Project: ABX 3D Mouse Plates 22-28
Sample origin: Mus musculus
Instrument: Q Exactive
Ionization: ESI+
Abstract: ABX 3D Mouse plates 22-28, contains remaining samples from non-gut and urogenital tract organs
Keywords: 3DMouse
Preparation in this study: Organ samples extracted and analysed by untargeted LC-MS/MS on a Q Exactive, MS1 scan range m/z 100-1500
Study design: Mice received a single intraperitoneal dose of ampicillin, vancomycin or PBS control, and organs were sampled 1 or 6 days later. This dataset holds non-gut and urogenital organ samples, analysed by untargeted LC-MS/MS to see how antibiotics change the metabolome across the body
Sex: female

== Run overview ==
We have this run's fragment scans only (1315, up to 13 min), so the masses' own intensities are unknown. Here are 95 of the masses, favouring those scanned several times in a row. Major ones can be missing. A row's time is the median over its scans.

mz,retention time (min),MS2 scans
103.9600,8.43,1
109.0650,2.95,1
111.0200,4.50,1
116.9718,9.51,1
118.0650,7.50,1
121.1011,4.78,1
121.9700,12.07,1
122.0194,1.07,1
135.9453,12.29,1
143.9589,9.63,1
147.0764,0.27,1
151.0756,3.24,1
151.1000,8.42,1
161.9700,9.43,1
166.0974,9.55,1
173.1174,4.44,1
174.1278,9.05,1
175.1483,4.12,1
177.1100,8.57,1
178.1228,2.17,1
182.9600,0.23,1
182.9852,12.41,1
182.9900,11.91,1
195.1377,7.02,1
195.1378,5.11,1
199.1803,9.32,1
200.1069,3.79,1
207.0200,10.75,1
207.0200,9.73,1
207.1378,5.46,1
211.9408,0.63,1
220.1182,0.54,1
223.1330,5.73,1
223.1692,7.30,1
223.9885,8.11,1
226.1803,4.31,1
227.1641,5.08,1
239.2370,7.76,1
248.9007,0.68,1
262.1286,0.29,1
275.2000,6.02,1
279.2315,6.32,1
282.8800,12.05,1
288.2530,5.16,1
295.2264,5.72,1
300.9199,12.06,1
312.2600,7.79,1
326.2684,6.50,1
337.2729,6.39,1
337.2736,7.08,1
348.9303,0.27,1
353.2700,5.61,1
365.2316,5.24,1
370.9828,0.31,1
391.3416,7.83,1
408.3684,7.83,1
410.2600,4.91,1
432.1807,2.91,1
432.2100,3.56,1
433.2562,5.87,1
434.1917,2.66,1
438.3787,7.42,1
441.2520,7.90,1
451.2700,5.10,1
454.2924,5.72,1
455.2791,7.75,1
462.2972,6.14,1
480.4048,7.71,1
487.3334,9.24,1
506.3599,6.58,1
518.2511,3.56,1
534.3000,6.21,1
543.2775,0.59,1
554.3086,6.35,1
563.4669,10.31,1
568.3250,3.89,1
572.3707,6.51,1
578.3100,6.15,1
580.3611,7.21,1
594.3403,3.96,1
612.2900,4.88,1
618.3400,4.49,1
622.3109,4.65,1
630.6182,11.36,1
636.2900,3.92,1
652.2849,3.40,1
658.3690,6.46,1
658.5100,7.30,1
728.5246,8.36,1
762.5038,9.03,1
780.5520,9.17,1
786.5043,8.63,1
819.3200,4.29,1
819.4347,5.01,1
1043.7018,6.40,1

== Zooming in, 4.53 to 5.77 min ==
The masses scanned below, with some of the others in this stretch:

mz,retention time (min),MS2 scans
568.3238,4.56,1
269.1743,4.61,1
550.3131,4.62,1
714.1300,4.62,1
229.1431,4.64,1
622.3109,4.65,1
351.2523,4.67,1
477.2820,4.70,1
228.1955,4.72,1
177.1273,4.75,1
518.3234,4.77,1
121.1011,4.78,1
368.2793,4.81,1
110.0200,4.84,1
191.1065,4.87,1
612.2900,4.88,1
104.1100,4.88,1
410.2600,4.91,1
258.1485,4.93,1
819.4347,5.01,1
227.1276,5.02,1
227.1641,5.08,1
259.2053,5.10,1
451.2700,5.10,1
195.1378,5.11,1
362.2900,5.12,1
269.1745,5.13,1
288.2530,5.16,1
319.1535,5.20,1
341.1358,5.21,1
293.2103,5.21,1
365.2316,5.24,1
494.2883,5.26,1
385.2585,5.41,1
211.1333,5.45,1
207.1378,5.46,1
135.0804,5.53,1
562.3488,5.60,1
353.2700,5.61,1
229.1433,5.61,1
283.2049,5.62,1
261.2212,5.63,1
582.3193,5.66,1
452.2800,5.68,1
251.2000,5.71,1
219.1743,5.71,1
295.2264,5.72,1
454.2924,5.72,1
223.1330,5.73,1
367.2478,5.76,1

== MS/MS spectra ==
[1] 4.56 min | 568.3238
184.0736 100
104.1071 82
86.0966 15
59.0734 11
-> A weak lead: PC 18:1;O2, C26H50NO10P, [M+H]+. Confidence 0.66.
Peak formulas, by exact mass:
184.0736 = C5H15NO4P+
104.1071 = C5H14NO+
86.0966 = C5H12N+

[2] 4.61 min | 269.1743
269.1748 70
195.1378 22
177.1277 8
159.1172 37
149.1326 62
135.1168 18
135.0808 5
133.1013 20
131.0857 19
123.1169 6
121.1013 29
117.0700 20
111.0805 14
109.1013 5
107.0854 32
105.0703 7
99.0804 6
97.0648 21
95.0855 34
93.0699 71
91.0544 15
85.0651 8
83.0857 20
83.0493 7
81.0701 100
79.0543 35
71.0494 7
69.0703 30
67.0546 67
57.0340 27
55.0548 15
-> Ion formula C15H25O4+; adduct and structure open. Confidence 1.00.
Peak formulas, by exact mass:
269.1748 = C15H25O4+ (precursor)
195.1378 = C12H19O2+ (C3H6O2 lost)
177.1277 = C12H17O+ (C3H8O3 lost)
159.1172 = C12H15+
149.1326 = C11H17+ (C4H8O4 lost)
135.1168 = C10H15+ (C5H10O4 lost)
135.0808 = C9H11O+ (C6H14O3 lost)
133.1013 = C10H13+ (C5H12O4 lost)
131.0857 = C10H11+
123.1169 = C9H15+ (C6H10O4 lost)
121.1013 = C9H13+ (C6H12O4 lost)
117.0700 = C9H9+
111.0805 = C7H11O+ (C8H14O3 lost)
109.1013 = C8H13+ (C7H12O4 lost)
107.0854 = C8H11+ (C7H14O4 lost)
105.0703 = C8H9+ (C7H16O4 lost)
99.0804 = C6H11O+ (C9H14O3 lost)
97.0648 = C6H9O+ (C9H16O3 lost)
95.0855 = C7H11+ (C8H14O4 lost)
93.0699 = C7H9+ (C8H16O4 lost)
91.0544 = C7H7+ (C8H18O4 lost)
85.0651 = C5H9O+ (C10H16O3 lost)
83.0857 = C6H11+ (C9H14O4 lost)
83.0493 = C5H7O+ (C10H18O3 lost)
81.0701 = C6H9+ (C9H16O4 lost)
79.0543 = C6H7+ (C9H18O4 lost)
71.0494 = C4H7O+ (C11H18O3 lost)
69.0703 = C5H9+
67.0546 = C5H7+
57.0340 = C3H5O+
55.0548 = C4H7+

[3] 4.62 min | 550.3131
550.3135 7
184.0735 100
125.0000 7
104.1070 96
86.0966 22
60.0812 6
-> Appears at about the same time as scan 1, and the two masses fit one molecule, C26H50NO10P, as [M+H]+ there and [M+H-H2O]+ here. So this ion is probably C26H49NO9P+.
Peak formulas, by exact mass:
550.3135 = C26H49NO9P+ (precursor)
184.0735 = C5H15NO4P+
125.0000 = C2H6O4P+
104.1070 = C5H14NO+
86.0966 = C5H12N+
60.0812 = C3H10N+

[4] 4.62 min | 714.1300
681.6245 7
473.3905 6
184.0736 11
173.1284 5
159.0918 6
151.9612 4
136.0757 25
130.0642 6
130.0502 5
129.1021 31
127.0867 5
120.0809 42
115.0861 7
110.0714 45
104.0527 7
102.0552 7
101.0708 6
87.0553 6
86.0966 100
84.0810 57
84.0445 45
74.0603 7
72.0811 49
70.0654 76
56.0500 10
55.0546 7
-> Small ions: 173.1284 C8H17N2O2+, 159.0918 C10H11N2+, 136.0757 C8H10NO+, 129.1021 C6H13N2O+, 127.0867 C6H11N2O+, 120.0809 C8H10N+, 115.0861 C5H11N2O+, 110.0714 C5H8N3+, 102.0552 C4H8NO2+, 101.0708 C4H9N2O+, 87.0553 C3H7N2O+, 86.0966 C5H12N+, 84.0810 C5H10N+, 84.0445 C4H6NO+, 74.0603 C3H8NO+, 72.0811 C4H10N+, 70.0654 C4H8N+, 56.0500 C3H6N+, 55.0546 C4H7+. Possible markers: 136.0757 (tyrosine immonium), 120.0809 (phenylalanine immonium), 110.0714 (histidine immonium). No confident formula. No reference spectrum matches.

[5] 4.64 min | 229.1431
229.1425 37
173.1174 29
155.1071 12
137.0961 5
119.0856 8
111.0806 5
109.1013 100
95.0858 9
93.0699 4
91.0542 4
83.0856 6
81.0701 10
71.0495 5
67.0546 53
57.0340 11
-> Likely formula C12H20O4 ([M+H]+, ion C12H21O4+). Confidence 0.96.
Peak formulas, by exact mass:
229.1425 = C12H21O4+ (precursor)
173.1174 = C9H17O3+ (C3H4O lost)
155.1071 = C9H15O2+ (C3H6O2 lost)
137.0961 = C9H13O+ (C3H8O3 lost)
119.0856 = C9H11+
111.0806 = C7H11O+ (C5H10O3 lost)
109.1013 = C8H13+ (C4H8O4 lost)
95.0858 = C7H11+ (C5H10O4 lost)
93.0699 = C7H9+ (C5H12O4 lost)
91.0542 = C7H7+
83.0856 = C6H11+ (C6H10O4 lost)
81.0701 = C6H9+ (C6H12O4 lost)
71.0495 = C4H7O+ (C8H14O3 lost)
67.0546 = C5H7+ (C7H14O4 lost)
57.0340 = C3H5O+ (C9H16O3 lost)

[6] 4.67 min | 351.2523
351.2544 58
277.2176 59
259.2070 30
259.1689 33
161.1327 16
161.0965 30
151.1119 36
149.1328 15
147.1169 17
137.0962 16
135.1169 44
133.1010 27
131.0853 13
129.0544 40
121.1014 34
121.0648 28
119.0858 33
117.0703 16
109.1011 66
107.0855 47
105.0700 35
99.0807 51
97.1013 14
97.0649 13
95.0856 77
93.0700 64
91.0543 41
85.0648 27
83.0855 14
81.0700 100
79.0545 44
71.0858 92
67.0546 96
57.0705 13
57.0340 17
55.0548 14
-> Ion formula C21H35O4+; adduct and structure open. Confidence 1.00.
Peak formulas, by exact mass:
351.2544 = C21H35O4+ (precursor)
161.1327 = C12H17+ (C9H18O4 lost)
161.0965 = C11H13O+ (C10H22O3 lost)
151.1119 = C10H15O+
149.1328 = C11H17+
147.1169 = C11H15+
137.0962 = C9H13O+
135.1169 = C10H15+
133.1010 = C10H13+
131.0853 = C10H11+
129.0544 = C6H9O3+
121.1014 = C9H13+
121.0648 = C8H9O+
119.0858 = C9H11+
117.0703 = C9H9+
109.1011 = C8H13+
107.0855 = C8H11+
105.0700 = C8H9+
99.0807 = C6H11O+
97.1013 = C7H13+
97.0649 = C6H9O+
95.0856 = C7H11+
93.0700 = C7H9+
91.0543 = C7H7+
85.0648 = C5H9O+
83.0855 = C6H11+
81.0700 = C6H9+
79.0545 = C6H7+
71.0858 = C5H11+
67.0546 = C5H7+
57.0705 = C4H9+
57.0340 = C3H5O+
55.0548 = C4H7+

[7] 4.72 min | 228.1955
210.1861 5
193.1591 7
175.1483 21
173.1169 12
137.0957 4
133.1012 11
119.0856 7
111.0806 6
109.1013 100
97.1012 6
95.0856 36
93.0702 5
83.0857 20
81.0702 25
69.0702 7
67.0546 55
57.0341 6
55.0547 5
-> Ion formula C13H26NO2+; adduct and structure open. Confidence 1.00.
Peak formulas, by exact mass:
210.1861 = C13H24NO+ (H2O lost)
193.1591 = C13H21O+ (H2O + NH3 lost)
175.1483 = C13H19+ (2 H2O + NH3 lost)
133.1012 = C10H13+
119.0856 = C9H11+
111.0806 = C7H11O+ (C6H15NO lost)
109.1013 = C8H13+ (C5H13NO2 lost)
97.1012 = C7H13+ (C6H13NO2 lost)
95.0856 = C7H11+ (C6H15NO2 lost)
93.0702 = C7H9+
83.0857 = C6H11+ (C7H15NO2 lost)
81.0702 = C6H9+ (C7H17NO2 lost)
69.0702 = C5H9+ (C8H17NO2 lost)
67.0546 = C5H7+ (C8H19NO2 lost)
57.0341 = C3H5O+ (C10H21NO lost)
55.0547 = C4H7+ (C9H19NO2 lost)

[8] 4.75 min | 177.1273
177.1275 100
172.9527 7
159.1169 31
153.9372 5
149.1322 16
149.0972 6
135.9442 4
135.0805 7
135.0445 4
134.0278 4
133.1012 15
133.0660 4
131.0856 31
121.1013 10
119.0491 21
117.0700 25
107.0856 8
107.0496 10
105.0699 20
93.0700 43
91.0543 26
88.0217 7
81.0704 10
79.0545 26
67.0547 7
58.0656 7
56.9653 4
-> Ion formula C12H17O+; adduct and structure open. Confidence 1.00.
Peak formulas, by exact mass:
177.1275 = C12H17O+ (precursor)
159.1169 = C12H15+ (H2O lost)
149.1322 = C11H17+ (CO lost)
149.0972 = C10H13O+ (C2H4 lost)
135.0805 = C9H11O+ (C3H6 lost)
133.1012 = C10H13+ (C2H4O lost)
131.0856 = C10H11+ (C2H6O lost)
121.1013 = C9H13+ (C3H4O lost)
119.0491 = C8H7O+ (C4H10 lost)
117.0700 = C9H9+ (C3H8O lost)
107.0856 = C8H11+ (C4H6O lost)
107.0496 = C7H7O+ (C5H10 lost)
105.0699 = C8H9+ (C4H8O lost)
93.0700 = C7H9+ (C5H8O lost)
91.0543 = C7H7+ (C5H10O lost)
81.0704 = C6H9+ (C6H8O lost)
79.0545 = C6H7+ (C6H10O lost)
67.0547 = C5H7+ (C7H10O lost)

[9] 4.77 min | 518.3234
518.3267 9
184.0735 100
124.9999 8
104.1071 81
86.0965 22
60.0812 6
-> lysophosphatidylcholine; LPC 18:3; C26H48NO7P; [M+H]+.
Peak formulas, by exact mass:
518.3267 = C26H49NO7P+ (precursor)
184.0735 = C5H15NO4P+
124.9999 = C2H6O4P+
104.1071 = C5H14NO+
86.0965 = C5H12N+
60.0812 = C3H10N+

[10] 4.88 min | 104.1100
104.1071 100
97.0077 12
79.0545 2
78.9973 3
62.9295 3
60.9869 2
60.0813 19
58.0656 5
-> No confident formula. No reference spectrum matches.

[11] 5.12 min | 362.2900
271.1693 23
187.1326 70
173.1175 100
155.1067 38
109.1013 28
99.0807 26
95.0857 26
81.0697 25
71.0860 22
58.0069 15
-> Ion formula C19H40NO5+; adduct and structure open. Confidence 1.00. Likely class: Fatty Acyls.
Peak formulas, by exact mass:
187.1326 = C10H19O3+ (C9H21NO2 lost)
173.1175 = C9H17O3+ (C10H23NO2 lost)
155.1067 = C9H15O2+
109.1013 = C8H13+
99.0807 = C6H11O+
95.0857 = C7H11+
81.0697 = C6H9+
71.0860 = C5H11+

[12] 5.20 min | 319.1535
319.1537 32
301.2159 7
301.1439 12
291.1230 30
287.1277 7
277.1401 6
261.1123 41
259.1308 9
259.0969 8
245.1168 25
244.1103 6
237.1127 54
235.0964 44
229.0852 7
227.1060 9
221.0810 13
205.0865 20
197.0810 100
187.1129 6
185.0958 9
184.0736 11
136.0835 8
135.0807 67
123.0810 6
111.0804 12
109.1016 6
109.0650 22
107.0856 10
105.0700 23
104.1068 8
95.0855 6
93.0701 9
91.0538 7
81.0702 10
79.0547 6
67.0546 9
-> Likely formula C18H22O5 ([M+H]+, ion C18H23O5+). Confidence 0.75.
Peak formulas, by exact mass:
319.1537 = C18H23O5+ (precursor)
301.1439 = C18H21O4+ (H2O lost)
291.1230 = C16H19O5+ (C2H4 lost)
287.1277 = C17H19O4+ (CH4O lost)
261.1123 = C15H17O4+ (C3H6O lost)
259.0969 = C15H15O4+ (C3H8O lost)
245.1168 = C15H17O3+ (C3H6O2 lost)
237.1127 = C13H17O4+ (C5H6O lost)
235.0964 = C13H15O4+ (C5H8O lost)
229.0852 = C14H13O3+ (C4H10O2 lost)
227.1060 = C15H15O2+ (C3H8O3 lost)
221.0810 = C12H13O4+ (C6H10O lost)
205.0865 = C12H13O3+ (C6H10O2 lost)
197.0810 = C10H13O4+ (C8H10O lost)
185.0958 = C13H13O+ (C5H10O4 lost)
135.0807 = C9H11O+ (C9H12O4 lost)
123.0810 = C8H11O+ (C10H12O4 lost)
111.0804 = C7H11O+
109.1016 = C8H13+
109.0650 = C7H9O+
107.0856 = C8H11+
105.0700 = C8H9+
95.0855 = C7H11+
93.0701 = C7H9+
91.0538 = C7H7+
81.0702 = C6H9+
79.0547 = C6H7+
67.0546 = C5H7+

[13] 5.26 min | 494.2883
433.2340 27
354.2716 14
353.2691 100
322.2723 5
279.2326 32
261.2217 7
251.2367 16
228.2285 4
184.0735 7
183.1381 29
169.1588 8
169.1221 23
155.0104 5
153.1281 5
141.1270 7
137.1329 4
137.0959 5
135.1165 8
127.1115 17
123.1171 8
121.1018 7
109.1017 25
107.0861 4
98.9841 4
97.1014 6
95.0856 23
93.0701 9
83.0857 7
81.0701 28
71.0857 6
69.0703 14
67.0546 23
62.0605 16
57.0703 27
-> Ion formula C23H45NO8P+; adduct and structure open. Confidence 0.99.
Peak formulas, by exact mass:
433.2340 = C21H38O7P+ (C2H7NO lost)
353.2691 = C21H37O4+ (C2H8NO4P lost)
279.2326 = C18H31O2+
261.2217 = C18H29O+
251.2367 = C17H31O+
184.0735 = C5H15NO4P+
183.1381 = C11H19O2+
169.1588 = C11H21O+
169.1221 = C10H17O2+
155.0104 = C3H8O5P+
153.1281 = C10H17O+
141.1270 = C9H17O+
137.1329 = C10H17+
137.0959 = C9H13O+
135.1165 = C10H15+
127.1115 = C8H15O+
123.1171 = C9H15+
121.1018 = C9H13+
109.1017 = C8H13+
107.0861 = C8H11+
98.9841 = H4O4P+
97.1014 = C7H13+
95.0856 = C7H11+
93.0701 = C7H9+
83.0857 = C6H11+
81.0701 = C6H9+
71.0857 = C5H11+
69.0703 = C5H9+
67.0546 = C5H7+
62.0605 = C2H8NO+
57.0703 = C4H9+

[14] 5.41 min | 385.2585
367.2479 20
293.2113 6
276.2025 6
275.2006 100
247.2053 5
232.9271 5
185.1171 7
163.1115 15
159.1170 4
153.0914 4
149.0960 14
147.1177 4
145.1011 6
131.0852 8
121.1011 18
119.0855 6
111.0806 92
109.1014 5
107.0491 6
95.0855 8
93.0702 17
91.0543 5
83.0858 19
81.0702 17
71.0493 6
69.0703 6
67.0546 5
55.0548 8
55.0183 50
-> Likely formula C21H36O6 ([M+H]+, ion C21H37O6+). Confidence 0.76.
Peak formulas, by exact mass:
367.2479 = C21H35O5+ (H2O lost)
293.2113 = C18H29O3+ (C3H8O3 lost)
275.2006 = C18H27O2+
247.2053 = C17H27O+ (C4H10O5 lost)
185.1171 = C10H17O3+
163.1115 = C11H15O+
159.1170 = C12H15+
153.0914 = C9H13O2+
149.0960 = C10H13O+
147.1177 = C11H15+
145.1011 = C11H13+
131.0852 = C10H11+
121.1011 = C9H13+
119.0855 = C9H11+
111.0806 = C7H11O+
109.1014 = C8H13+
107.0491 = C7H7O+
95.0855 = C7H11+
93.0702 = C7H9+
91.0543 = C7H7+
83.0858 = C6H11+
81.0702 = C6H9+
71.0493 = C4H7O+
69.0703 = C5H9+
67.0546 = C5H7+
55.0548 = C4H7+
55.0183 = C3H3O+

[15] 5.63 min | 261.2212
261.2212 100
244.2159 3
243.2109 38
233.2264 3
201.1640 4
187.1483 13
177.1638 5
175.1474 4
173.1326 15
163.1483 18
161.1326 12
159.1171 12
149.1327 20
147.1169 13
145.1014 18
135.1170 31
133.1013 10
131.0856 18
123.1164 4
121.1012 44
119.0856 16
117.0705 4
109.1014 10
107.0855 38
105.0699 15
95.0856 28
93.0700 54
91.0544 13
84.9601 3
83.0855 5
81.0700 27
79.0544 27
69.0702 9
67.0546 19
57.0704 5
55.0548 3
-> Ion formula C18H29O+; adduct and structure open. Confidence 1.00.
Peak formulas, by exact mass:
261.2212 = C18H29O+ (precursor)
243.2109 = C18H27+ (H2O lost)
233.2264 = C17H29+ (CO lost)
201.1640 = C15H21+ (C3H8O lost)
187.1483 = C14H19+ (C4H10O lost)
177.1638 = C13H21+ (C5H8O lost)
175.1474 = C13H19+ (C5H10O lost)
173.1326 = C13H17+ (C5H12O lost)
163.1483 = C12H19+ (C6H10O lost)
161.1326 = C12H17+ (C6H12O lost)
159.1171 = C12H15+ (C6H14O lost)
149.1327 = C11H17+ (C7H12O lost)
147.1169 = C11H15+ (C7H14O lost)
145.1014 = C11H13+ (C7H16O lost)
135.1170 = C10H15+ (C8H14O lost)
133.1013 = C10H13+ (C8H16O lost)
131.0856 = C10H11+ (C8H18O lost)
123.1164 = C9H15+ (C9H14O lost)
121.1012 = C9H13+ (C9H16O lost)
119.0856 = C9H11+ (C9H18O lost)
117.0705 = C9H9+ (C9H20O lost)
109.1014 = C8H13+ (C10H16O lost)
107.0855 = C8H11+ (C10H18O lost)
105.0699 = C8H9+ (C10H20O lost)
95.0856 = C7H11+ (C11H18O lost)
93.0700 = C7H9+ (C11H20O lost)
91.0544 = C7H7+ (C11H22O lost)
83.0855 = C6H11+ (C12H18O lost)
81.0700 = C6H9+ (C12H20O lost)
79.0544 = C6H7+ (C12H22O lost)
69.0702 = C5H9+ (C13H20O lost)
67.0546 = C5H7+ (C13H22O lost)
57.0704 = C4H9+
55.0548 = C4H7+

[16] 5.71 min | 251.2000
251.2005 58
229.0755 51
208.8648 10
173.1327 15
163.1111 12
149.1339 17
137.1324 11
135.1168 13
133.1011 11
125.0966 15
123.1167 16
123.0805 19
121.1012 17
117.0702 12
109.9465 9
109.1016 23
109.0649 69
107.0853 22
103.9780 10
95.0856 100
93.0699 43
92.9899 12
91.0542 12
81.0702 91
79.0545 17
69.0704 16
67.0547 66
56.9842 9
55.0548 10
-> Ion formula C16H27O2+; adduct and structure open. Confidence 1.00. Likely class: Fatty Acyls.
Peak formulas, by exact mass:
251.2005 = C16H27O2+ (precursor)
173.1327 = C13H17+
163.1111 = C11H15O+ (C5H12O lost)
137.1324 = C10H17+ (C6H10O2 lost)
135.1168 = C10H15+ (C6H12O2 lost)
133.1011 = C10H13+ (C6H14O2 lost)
125.0966 = C8H13O+ (C8H14O lost)
123.1167 = C9H15+ (C7H12O2 lost)
123.0805 = C8H11O+ (C8H16O lost)
121.1012 = C9H13+ (C7H14O2 lost)
117.0702 = C9H9+
109.1016 = C8H13+ (C8H14O2 lost)
109.0649 = C7H9O+ (C9H18O lost)
107.0853 = C8H11+ (C8H16O2 lost)
95.0856 = C7H11+ (C9H16O2 lost)
93.0699 = C7H9+ (C9H18O2 lost)
91.0542 = C7H7+ (C9H20O2 lost)
81.0702 = C6H9+ (C10H18O2 lost)
79.0545 = C6H7+ (C10H20O2 lost)
69.0704 = C5H9+ (C11H18O2 lost)
67.0547 = C5H7+ (C11H20O2 lost)
55.0548 = C4H7+ (C12H20O2 lost)

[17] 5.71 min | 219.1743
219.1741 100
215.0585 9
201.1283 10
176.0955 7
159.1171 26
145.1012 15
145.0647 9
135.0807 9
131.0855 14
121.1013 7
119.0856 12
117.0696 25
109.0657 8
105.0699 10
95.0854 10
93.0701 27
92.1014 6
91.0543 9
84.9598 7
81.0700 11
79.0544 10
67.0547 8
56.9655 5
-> Ion formula C15H23O+; adduct and structure open. Confidence 1.00.
Peak formulas, by exact mass:
219.1741 = C15H23O+ (precursor)
159.1171 = C12H15+ (C3H8O lost)
145.1012 = C11H13+ (C4H10O lost)
135.0807 = C9H11O+ (C6H12 lost)
131.0855 = C10H11+ (C5H12O lost)
121.1013 = C9H13+ (C6H10O lost)
119.0856 = C9H11+ (C6H12O lost)
117.0696 = C9H9+ (C6H14O lost)
109.0657 = C7H9O+ (C8H14 lost)
105.0699 = C8H9+ (C7H14O lost)
95.0854 = C7H11+ (C8H12O lost)
93.0701 = C7H9+ (C8H14O lost)
91.0543 = C7H7+ (C8H16O lost)
81.0700 = C6H9+ (C9H14O lost)
79.0544 = C6H7+ (C9H16O lost)
67.0547 = C5H7+ (C10H16O lost)

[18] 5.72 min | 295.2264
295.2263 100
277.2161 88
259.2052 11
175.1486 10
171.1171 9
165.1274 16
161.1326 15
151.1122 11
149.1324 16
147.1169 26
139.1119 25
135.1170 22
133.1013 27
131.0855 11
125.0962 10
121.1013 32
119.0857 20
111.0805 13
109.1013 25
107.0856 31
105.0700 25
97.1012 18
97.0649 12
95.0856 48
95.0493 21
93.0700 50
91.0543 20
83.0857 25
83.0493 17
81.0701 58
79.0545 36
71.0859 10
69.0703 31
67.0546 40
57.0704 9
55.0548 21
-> Ion formula C18H31O3+; adduct and structure open. Confidence 1.00.
Peak formulas, by exact mass:
295.2263 = C18H31O3+ (precursor)
277.2161 = C18H29O2+ (H2O lost)
259.2052 = C18H27O+ (2 H2O lost)
175.1486 = C13H19+ (C5H12O3 lost)
165.1274 = C11H17O+ (C7H14O2 lost)
161.1326 = C12H17+ (C6H14O3 lost)
151.1122 = C10H15O+ (C8H16O2 lost)
149.1324 = C11H17+ (C7H14O3 lost)
147.1169 = C11H15+ (C7H16O3 lost)
139.1119 = C9H15O+ (C9H16O2 lost)
135.1170 = C10H15+ (C8H16O3 lost)
133.1013 = C10H13+ (C8H18O3 lost)
131.0855 = C10H11+
125.0962 = C8H13O+ (C10H18O2 lost)
121.1013 = C9H13+ (C9H18O3 lost)
119.0857 = C9H11+ (C9H20O3 lost)
111.0805 = C7H11O+ (C11H20O2 lost)
109.1013 = C8H13+ (C10H18O3 lost)
107.0856 = C8H11+ (C10H20O3 lost)
105.0700 = C8H9+ (C10H22O3 lost)
97.1012 = C7H13+ (C11H18O3 lost)
97.0649 = C6H9O+ (C12H22O2 lost)
95.0856 = C7H11+
95.0493 = C6H7O+
93.0700 = C7H9+
91.0543 = C7H7+
83.0857 = C6H11+
83.0493 = C5H7O+
81.0701 = C6H9+
79.0545 = C6H7+
71.0859 = C5H11+
69.0703 = C5H9+
67.0546 = C5H7+
57.0704 = C4H9+
55.0548 = C4H7+

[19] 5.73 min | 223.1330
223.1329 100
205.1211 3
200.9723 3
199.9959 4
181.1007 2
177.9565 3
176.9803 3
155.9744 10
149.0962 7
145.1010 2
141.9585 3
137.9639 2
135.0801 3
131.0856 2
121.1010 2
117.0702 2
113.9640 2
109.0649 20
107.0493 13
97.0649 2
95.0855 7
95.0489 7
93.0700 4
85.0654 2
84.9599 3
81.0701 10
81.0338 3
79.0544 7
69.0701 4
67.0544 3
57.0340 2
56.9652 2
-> Ion formula C13H19O3+; adduct and structure open. Confidence 1.00.
Peak formulas, by exact mass:
223.1329 = C13H19O3+ (precursor)
149.0962 = C10H13O+ (C3H6O2 lost)
145.1010 = C11H13+ (C2H6O3 lost)
135.0801 = C9H11O+ (C4H8O2 lost)
131.0856 = C10H11+ (C3H8O3 lost)
121.1010 = C9H13+ (C4H6O3 lost)
117.0702 = C9H9+ (C4H10O3 lost)
109.0649 = C7H9O+ (C6H10O2 lost)
107.0493 = C7H7O+ (C6H12O2 lost)
97.0649 = C6H9O+ (C7H10O2 lost)
95.0855 = C7H11+ (C6H8O3 lost)
95.0489 = C6H7O+ (C7H12O2 lost)
93.0700 = C7H9+ (C6H10O3 lost)
85.0654 = C5H9O+ (C8H10O2 lost)
81.0701 = C6H9+ (C7H10O3 lost)
81.0338 = C5H5O+ (C8H14O2 lost)
79.0544 = C6H7+ (C7H12O3 lost)
69.0701 = C5H9+ (C8H10O3 lost)
67.0544 = C5H7+ (C8H12O3 lost)
57.0340 = C3H5O+ (C10H14O2 lost)

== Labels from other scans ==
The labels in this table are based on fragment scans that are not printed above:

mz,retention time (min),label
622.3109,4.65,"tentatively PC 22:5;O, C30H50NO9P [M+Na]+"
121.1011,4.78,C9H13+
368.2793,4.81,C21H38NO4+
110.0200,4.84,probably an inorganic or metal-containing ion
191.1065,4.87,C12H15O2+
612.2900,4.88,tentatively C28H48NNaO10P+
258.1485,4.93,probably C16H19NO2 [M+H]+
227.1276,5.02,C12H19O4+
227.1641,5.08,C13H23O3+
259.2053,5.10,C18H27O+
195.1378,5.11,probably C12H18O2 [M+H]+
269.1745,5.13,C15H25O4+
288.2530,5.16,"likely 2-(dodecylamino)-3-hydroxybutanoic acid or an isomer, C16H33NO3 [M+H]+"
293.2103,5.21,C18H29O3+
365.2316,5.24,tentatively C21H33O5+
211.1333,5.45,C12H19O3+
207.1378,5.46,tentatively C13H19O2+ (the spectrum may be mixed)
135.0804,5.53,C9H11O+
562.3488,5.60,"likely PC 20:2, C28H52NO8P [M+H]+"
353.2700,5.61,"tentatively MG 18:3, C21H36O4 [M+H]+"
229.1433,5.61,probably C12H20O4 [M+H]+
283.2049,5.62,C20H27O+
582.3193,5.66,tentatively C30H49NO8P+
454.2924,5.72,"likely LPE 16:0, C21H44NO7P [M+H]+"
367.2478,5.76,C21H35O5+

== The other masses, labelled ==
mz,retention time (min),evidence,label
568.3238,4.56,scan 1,"tentatively PC 18:1;O2, C26H50NO10P [M+H]+"
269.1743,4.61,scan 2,C15H25O4+
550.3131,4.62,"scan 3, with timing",probably [M+H-H2O]+ of the molecule that gives 568.3238 (tentatively PC 18:1;O2)
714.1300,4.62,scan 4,unknown
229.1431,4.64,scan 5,probably C12H20O4 [M+H]+
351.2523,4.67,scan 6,C21H35O4+
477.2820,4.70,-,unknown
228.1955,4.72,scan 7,C13H26NO2+
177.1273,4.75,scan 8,C12H17O+
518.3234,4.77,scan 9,"LPC 18:3, C26H48NO7P [M+H]+"
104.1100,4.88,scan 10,unknown
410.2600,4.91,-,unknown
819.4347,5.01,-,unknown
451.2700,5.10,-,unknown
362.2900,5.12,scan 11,C19H40NO5+
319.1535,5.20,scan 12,probably C18H22O5 [M+H]+
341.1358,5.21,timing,probably [M+Na]+ of the molecule that gives 319.1535 (C18H22O5)
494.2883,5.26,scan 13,C23H45NO8P+
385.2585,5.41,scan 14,probably C21H36O6 [M+H]+
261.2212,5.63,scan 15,C18H29O+
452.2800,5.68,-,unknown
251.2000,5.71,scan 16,C16H27O2+
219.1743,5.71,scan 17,C15H23O+
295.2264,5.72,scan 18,C18H31O3+
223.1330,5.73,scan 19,C13H19O3+

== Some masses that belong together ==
- At 4.56 min, 2 masses probably come from one molecule, tentatively PC 18:1;O2 (C26H50NO10P): 568.3238 [M+H]+ and 550.3131 [M+H-H2O]+.
- At 5.20 min, 2 masses probably come from one molecule, C18H22O5: 319.1535 [M+H]+ and 341.1358 [M+Na]+.